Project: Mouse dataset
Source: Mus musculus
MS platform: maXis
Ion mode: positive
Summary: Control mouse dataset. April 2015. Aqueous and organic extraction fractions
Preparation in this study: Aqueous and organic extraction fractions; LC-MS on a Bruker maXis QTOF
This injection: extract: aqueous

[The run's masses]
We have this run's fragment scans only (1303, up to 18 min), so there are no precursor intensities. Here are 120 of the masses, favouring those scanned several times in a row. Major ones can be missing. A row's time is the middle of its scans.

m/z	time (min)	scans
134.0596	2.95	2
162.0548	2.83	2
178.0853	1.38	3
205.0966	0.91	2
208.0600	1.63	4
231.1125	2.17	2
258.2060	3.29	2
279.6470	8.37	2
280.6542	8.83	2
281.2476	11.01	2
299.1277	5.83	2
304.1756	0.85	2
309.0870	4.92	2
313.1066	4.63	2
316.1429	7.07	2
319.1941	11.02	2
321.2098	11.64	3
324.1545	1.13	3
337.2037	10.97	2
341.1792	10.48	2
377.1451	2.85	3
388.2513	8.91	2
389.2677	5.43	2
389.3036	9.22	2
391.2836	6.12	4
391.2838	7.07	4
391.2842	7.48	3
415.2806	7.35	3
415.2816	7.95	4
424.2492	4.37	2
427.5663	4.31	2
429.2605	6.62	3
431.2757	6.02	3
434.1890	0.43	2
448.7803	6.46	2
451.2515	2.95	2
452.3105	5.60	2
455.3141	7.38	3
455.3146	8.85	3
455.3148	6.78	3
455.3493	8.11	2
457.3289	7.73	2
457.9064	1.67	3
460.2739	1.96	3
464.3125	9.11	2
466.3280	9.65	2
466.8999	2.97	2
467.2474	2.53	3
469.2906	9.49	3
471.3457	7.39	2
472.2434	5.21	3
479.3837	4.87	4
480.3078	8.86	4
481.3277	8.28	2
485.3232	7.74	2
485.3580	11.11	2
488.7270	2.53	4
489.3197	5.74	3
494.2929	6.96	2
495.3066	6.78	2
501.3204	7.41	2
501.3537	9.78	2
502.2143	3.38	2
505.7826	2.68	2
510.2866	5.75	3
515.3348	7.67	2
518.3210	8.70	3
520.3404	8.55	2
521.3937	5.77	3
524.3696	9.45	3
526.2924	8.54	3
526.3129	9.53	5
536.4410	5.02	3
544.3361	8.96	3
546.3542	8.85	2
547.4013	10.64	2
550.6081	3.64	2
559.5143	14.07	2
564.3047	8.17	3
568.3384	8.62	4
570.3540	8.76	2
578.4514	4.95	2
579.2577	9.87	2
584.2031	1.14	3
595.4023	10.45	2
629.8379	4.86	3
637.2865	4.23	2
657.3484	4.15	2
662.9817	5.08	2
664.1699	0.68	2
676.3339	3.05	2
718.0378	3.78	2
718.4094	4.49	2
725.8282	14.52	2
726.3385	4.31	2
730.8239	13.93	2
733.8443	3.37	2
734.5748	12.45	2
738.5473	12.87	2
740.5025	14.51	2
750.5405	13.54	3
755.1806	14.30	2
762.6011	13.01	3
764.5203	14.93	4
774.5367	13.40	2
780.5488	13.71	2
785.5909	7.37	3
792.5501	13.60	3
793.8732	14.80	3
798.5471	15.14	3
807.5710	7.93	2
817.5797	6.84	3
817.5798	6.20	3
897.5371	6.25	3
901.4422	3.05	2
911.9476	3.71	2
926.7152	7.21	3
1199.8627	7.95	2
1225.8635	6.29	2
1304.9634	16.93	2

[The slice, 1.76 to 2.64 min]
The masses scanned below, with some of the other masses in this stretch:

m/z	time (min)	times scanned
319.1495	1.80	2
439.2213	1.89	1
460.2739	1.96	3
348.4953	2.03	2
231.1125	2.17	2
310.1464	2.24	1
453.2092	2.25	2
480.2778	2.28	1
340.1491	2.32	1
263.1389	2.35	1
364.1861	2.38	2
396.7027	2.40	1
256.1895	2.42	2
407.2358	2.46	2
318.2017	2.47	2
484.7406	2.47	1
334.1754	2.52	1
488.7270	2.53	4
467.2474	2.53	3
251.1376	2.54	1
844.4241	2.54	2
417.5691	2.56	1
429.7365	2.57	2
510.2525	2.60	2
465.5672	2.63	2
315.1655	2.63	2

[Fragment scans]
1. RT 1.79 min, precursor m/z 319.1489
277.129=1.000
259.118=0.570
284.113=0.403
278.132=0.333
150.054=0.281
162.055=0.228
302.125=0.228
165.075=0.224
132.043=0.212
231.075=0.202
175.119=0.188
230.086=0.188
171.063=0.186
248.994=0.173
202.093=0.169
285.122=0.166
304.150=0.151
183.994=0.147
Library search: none. No formula scored well.

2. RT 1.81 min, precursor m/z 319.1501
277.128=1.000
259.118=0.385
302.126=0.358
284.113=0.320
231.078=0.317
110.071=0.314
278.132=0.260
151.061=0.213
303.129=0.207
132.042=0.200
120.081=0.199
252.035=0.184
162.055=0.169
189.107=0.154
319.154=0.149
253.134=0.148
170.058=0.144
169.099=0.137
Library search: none. No formula scored well. Mass differences fit H2O + NH3 to 284.113. By mass alone: 120.081 C8H10N+. Often a marker: 120.081 (phenylalanine immonium); isomers are possible.

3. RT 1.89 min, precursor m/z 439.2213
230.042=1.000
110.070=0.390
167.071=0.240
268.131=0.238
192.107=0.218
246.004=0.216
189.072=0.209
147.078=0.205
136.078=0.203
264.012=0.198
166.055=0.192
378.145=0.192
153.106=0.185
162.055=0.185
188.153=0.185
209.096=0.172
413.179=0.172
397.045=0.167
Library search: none. No formula scored well.

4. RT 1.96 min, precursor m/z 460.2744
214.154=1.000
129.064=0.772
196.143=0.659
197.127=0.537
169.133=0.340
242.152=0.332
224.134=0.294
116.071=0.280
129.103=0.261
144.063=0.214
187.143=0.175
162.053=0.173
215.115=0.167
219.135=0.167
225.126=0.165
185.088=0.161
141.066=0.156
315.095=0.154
Ion C20H38N5O7+, likely [M+H]+ of C20H37N5O7; structure open. A better scan would help confirm this.
Peaks: 129.064 C5H9N2O2+; 141.066 C6H9N2O2+; 169.133 C9H17N2O+; 187.143 C9H19N2O2+; 196.143 C10H18N3O+; 197.127 C10H17N2O2+; 214.154 C10H20N3O2+; 224.134 C6H18N5O4+; 225.126 C16H17O+; 242.152 C16H20NO+

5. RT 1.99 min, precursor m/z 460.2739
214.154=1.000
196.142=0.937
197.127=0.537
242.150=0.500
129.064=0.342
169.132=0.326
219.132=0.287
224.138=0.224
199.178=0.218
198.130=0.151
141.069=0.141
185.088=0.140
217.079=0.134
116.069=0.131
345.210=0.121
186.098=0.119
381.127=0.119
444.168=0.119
Ion C20H38N5O7+, likely [M+H]+ of C20H37N5O7; structure open. A better scan would help confirm this.
Peaks: 141.069 C11H9+; 169.132 C9H17N2O+; 186.098 C6H12N5O2+; 196.142 C10H18N3O+; 197.127 C10H17N2O2+; 214.154 C10H20N3O2+; 217.079 C6H11N5O4+•; 219.132 C9H19N2O4+; 224.138 C11H18N3O2+; 345.210 C15H29N4O5+

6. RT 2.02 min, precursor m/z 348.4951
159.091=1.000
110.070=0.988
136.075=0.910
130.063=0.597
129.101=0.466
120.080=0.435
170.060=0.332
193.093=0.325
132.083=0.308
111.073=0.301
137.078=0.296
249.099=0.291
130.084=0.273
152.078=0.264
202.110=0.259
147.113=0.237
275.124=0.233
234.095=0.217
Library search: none. No formula scored well. By mass alone: 120.080 C8H10N+. Often a marker: 120.080 (phenylalanine immonium); isomers are possible.

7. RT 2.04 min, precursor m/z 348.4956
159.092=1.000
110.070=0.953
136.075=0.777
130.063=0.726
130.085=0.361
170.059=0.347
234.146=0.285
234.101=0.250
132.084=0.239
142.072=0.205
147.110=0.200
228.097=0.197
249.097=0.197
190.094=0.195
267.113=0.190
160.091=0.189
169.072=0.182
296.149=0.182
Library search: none. No formula scored well.

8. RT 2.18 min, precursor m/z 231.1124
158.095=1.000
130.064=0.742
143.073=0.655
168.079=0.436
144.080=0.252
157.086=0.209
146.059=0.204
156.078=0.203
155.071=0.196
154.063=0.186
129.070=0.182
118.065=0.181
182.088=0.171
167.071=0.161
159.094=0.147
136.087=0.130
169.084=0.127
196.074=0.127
Composition C13H15N2O2+; not identified further. Class: Harmala alkaloids.
Peaks: 118.065 C8H8N+; 129.070 C10H9+; 130.064 C9H8N+; 136.087 C9H12O+•; 143.073 C10H9N+•; 144.080 C10H10N+ (C3H5NO2 lost); 146.059 C9H8NO+ (C4H7NO lost); 155.071 C11H9N+•; 158.095 C11H12N+ (C2H3NO2 lost); 167.071 C12H9N+•; 168.079 C12H10N+ (CH5NO2 lost); 196.074 C13H10NO+ (H2O + NH3 lost)

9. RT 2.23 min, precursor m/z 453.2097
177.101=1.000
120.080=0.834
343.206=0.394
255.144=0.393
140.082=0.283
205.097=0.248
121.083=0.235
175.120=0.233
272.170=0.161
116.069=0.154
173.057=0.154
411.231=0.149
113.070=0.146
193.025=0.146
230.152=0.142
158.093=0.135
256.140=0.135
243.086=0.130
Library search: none. No formula scored well. By mass alone: 120.080 C8H10N+, 116.069 C5H10NO2+, 113.070 C5H9N2O+. Often a marker: 120.080 (phenylalanine immonium); isomers are possible.

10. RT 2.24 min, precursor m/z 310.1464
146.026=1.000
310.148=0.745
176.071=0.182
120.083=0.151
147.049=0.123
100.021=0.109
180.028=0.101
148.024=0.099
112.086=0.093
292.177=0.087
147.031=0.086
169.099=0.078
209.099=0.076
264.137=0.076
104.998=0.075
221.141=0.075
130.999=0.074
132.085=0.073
Tentative composition C16H24NO3S+.
Peaks: 100.021 C4H6NS+; 120.083 C5H14NS+; 146.026 C5H8NO2S+; 169.099 C13H13+; 209.099 C12H17OS+; 310.148 C16H24NO3S+ precursor
Chance of each structure for C16H23NO3S [M+H]+: CCC(C)(C)c1ccc(OCC2NC(C(=O)O)CS2)cc1 0.10; none of these 0.90

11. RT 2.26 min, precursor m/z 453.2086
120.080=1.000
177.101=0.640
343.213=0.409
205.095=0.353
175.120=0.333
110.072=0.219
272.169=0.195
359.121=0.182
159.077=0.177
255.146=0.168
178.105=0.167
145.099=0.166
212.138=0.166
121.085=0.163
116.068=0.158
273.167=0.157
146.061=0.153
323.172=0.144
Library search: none. No formula scored well. By mass alone: 120.080 C8H10N+. Often a marker: 120.080 (phenylalanine immonium); isomers are possible.

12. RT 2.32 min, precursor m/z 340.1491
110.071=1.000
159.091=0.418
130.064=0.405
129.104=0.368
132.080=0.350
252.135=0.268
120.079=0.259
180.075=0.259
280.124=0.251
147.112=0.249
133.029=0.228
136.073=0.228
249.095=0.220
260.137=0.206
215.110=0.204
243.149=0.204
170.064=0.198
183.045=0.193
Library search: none. No formula scored well. By mass alone: 159.091 C10H11N2+, 132.080 C9H10N+, 130.064 C9H8N+. Often a marker: 159.091 (tryptophan immonium), 130.064 (indole methylene); isomers are possible.

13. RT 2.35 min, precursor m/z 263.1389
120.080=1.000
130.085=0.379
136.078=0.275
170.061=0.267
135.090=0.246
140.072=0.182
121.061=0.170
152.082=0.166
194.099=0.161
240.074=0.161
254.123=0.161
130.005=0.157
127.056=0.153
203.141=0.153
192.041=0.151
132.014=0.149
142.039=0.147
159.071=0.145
Tentative composition C14H19N2O3+. Some main peaks are unassigned, so the spectrum may be mixed.

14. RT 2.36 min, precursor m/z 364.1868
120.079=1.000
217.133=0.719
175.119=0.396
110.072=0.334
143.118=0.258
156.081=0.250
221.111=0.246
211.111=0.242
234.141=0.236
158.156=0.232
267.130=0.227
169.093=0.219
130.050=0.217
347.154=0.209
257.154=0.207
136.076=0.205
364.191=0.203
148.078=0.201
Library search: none. No formula scored well. By mass alone: 156.081 C11H10N+, 136.076 C8H10NO+. Often a marker: 136.076 (tyrosine immonium); isomers are possible.

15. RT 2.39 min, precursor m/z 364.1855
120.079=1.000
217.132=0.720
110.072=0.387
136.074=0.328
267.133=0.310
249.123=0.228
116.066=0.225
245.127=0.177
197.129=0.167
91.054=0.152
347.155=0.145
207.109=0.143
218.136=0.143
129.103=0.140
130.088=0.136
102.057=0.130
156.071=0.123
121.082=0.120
Tentative composition C18H26N3O5+.
Peaks: 91.054 C7H7+; 120.079 C8H10N+; 217.132 C13H17N2O+; 245.127 C14H17N2O2+; 249.123 C13H17N2O3+; 267.133 C13H19N2O4+ (C5H7NO lost)
Chance of each structure for C18H25N3O5 [M+H]+: Pro-Phe-Thr, CC(O)C(NC(=O)C(Cc1ccccc1)NC(=O)C1CCCN1)C(=O)O 0.34; none of these 0.66

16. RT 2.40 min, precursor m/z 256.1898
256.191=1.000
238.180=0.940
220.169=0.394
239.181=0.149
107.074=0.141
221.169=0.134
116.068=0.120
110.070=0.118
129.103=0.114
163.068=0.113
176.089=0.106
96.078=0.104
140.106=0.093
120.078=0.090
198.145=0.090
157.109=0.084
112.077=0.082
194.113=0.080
Ion C14H26NO3+, likely [M+H]+ of C14H25NO3; structure open.
Peaks: 140.106 C8H14NO+; 220.169 C14H22NO+ (2 H2O lost); 238.180 C14H24NO2+ (H2O lost); 256.191 C14H26NO3+ precursor

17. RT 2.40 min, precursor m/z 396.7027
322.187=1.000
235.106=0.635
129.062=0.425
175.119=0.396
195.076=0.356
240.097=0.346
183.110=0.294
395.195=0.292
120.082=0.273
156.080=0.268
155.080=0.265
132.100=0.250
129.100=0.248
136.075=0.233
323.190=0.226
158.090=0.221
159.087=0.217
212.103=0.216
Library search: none. No formula scored well. By mass alone: 156.080 C11H10N+.

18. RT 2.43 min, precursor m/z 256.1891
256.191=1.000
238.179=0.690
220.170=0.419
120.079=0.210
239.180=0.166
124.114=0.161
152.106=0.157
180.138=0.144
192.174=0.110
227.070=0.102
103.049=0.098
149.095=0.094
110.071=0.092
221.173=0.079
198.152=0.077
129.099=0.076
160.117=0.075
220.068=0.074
Tentative composition C14H26NO3+.
Peaks: 152.106 C9H14NO+; 180.138 C11H18NO+ (C3H8O2 lost); 192.174 C13H22N+ (CH2O2 + H2O lost); 220.170 C14H22NO+ (2 H2O lost); 238.179 C14H24NO2+ (H2O lost); 256.191 C14H26NO3+ precursor

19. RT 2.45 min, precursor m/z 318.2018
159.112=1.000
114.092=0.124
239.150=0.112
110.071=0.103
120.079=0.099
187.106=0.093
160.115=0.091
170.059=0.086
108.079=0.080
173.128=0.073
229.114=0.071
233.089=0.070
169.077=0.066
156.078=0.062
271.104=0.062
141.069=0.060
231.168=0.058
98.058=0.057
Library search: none. Formula candidates: C14H28N3O5+, score 0.12. By mass alone: 114.092 C6H12NO+.

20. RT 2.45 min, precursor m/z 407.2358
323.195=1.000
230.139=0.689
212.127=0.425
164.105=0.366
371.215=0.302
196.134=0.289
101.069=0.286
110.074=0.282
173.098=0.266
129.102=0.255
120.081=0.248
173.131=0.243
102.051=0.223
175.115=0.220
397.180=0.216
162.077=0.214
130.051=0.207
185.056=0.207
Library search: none. No formula scored well. Mass differences fit 2 H2O to 371.215. By mass alone: 120.081 C8H10N+. Often a marker: 120.081 (phenylalanine immonium); isomers are possible.

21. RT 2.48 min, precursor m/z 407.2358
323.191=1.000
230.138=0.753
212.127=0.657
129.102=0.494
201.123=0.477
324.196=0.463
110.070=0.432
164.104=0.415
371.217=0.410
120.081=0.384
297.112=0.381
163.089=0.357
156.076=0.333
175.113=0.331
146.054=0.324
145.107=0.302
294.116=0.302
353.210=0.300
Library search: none. No formula scored well. By mass alone: 145.107 C5H13N4O+, 120.081 C8H10N+. Often a marker: 120.081 (phenylalanine immonium); isomers are possible.

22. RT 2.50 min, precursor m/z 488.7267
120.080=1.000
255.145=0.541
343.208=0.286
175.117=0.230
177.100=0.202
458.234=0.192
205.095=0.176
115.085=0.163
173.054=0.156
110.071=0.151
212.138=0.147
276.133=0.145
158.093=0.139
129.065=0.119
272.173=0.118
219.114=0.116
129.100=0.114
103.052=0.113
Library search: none. No formula scored well. By mass alone: 173.054 C6H9N2O4+, 129.065 C5H9N2O2+, 120.080 C8H10N+, 115.085 C5H11N2O+. Often a marker: 120.080 (phenylalanine immonium); isomers are possible.

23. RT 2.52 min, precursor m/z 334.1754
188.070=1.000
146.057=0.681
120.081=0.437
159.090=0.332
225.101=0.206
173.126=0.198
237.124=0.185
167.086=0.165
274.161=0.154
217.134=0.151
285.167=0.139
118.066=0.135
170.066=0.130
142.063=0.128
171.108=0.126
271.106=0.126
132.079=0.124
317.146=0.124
Tentative composition C17H24N3O4+.
Peaks: 132.079 C9H10N+; 142.063 C10H8N+; 159.090 C10H11N2+; 167.086 C13H11+; 188.070 C11H10NO2+; 217.134 C13H17N2O+; 225.101 C14H13N2O+; 237.124 C15H15N3+•; 271.106 C15H15N2O3+; 317.146 C17H21N2O4+ (NH3 lost)

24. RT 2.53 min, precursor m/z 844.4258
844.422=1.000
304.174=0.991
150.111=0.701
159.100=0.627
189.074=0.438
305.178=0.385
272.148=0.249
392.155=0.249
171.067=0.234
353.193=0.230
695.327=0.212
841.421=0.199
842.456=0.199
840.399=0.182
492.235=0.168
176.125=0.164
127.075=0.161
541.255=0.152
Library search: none. No formula scored well. By mass alone: 150.111 C6H16NO3+.

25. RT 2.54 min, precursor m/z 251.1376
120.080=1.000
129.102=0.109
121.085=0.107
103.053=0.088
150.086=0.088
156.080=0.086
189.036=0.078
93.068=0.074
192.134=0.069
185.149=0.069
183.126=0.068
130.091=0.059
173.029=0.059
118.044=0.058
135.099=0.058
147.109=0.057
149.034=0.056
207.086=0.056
Tentative composition C13H19N2O3+. Class: Carboxylic acids and derivatives.
Peaks: 93.068 C7H9+; 103.053 C8H7+; 120.080 C8H10N+; 149.034 C7H5N2O2+; 156.080 C11H10N+

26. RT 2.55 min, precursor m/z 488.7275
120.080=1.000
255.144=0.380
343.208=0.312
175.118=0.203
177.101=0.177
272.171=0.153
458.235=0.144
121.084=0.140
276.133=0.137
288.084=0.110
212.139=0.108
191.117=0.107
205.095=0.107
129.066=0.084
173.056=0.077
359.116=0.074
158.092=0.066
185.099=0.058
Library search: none. No formula scored well. By mass alone: 120.080 C8H10N+. Often a marker: 120.080 (phenylalanine immonium); isomers are possible.

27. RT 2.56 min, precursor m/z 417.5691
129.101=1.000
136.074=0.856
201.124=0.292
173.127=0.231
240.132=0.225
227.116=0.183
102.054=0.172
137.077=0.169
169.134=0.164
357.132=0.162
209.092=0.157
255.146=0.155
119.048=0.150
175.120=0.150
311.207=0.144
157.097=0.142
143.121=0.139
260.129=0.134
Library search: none. No formula scored well. By mass alone: 102.054 C4H8NO2+.

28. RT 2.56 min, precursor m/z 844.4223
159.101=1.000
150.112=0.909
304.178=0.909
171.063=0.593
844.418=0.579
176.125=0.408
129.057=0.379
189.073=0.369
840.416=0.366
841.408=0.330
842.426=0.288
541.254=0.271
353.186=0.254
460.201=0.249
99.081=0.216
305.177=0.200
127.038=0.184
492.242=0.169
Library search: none. No formula scored well. By mass alone: 150.112 C6H16NO3+, 99.081 C6H11O+.

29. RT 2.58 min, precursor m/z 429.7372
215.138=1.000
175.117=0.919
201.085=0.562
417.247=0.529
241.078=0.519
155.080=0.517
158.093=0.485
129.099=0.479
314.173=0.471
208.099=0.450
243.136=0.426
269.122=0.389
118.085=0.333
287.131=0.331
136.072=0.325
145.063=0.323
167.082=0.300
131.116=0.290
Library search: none. No formula scored well. By mass alone: 118.085 C5H12NO2+.

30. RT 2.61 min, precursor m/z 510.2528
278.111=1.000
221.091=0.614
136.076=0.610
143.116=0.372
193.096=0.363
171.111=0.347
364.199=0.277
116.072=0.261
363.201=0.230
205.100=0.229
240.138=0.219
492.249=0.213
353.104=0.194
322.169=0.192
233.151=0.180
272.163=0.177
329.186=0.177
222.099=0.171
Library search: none. No formula scored well. By mass alone: 136.076 C8H10NO+. Often a marker: 136.076 (tyrosine immonium); isomers are possible.

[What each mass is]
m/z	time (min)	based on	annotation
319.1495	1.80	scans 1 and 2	unknown
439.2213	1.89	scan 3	unknown
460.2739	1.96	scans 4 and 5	probably C20H37N5O7 [M+H]+
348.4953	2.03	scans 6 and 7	unknown
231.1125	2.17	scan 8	C13H15N2O2+
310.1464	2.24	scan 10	tentatively C16H24NO3S+
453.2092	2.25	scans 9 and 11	unknown
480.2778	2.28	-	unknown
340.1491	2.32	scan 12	unknown
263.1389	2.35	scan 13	tentatively C14H19N2O3+ (the spectrum may be mixed)
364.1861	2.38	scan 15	tentatively C18H26N3O5+
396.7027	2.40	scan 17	unknown
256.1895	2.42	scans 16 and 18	probably C14H25NO3 [M+H]+
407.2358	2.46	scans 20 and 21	unknown
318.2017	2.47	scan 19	unknown
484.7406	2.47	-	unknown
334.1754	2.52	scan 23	tentatively C17H24N3O4+
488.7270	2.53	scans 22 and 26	unknown
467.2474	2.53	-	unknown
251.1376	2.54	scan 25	tentatively C13H19N2O3+
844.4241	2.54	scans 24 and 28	unknown
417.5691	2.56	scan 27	unknown
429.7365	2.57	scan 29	unknown
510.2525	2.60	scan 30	unknown
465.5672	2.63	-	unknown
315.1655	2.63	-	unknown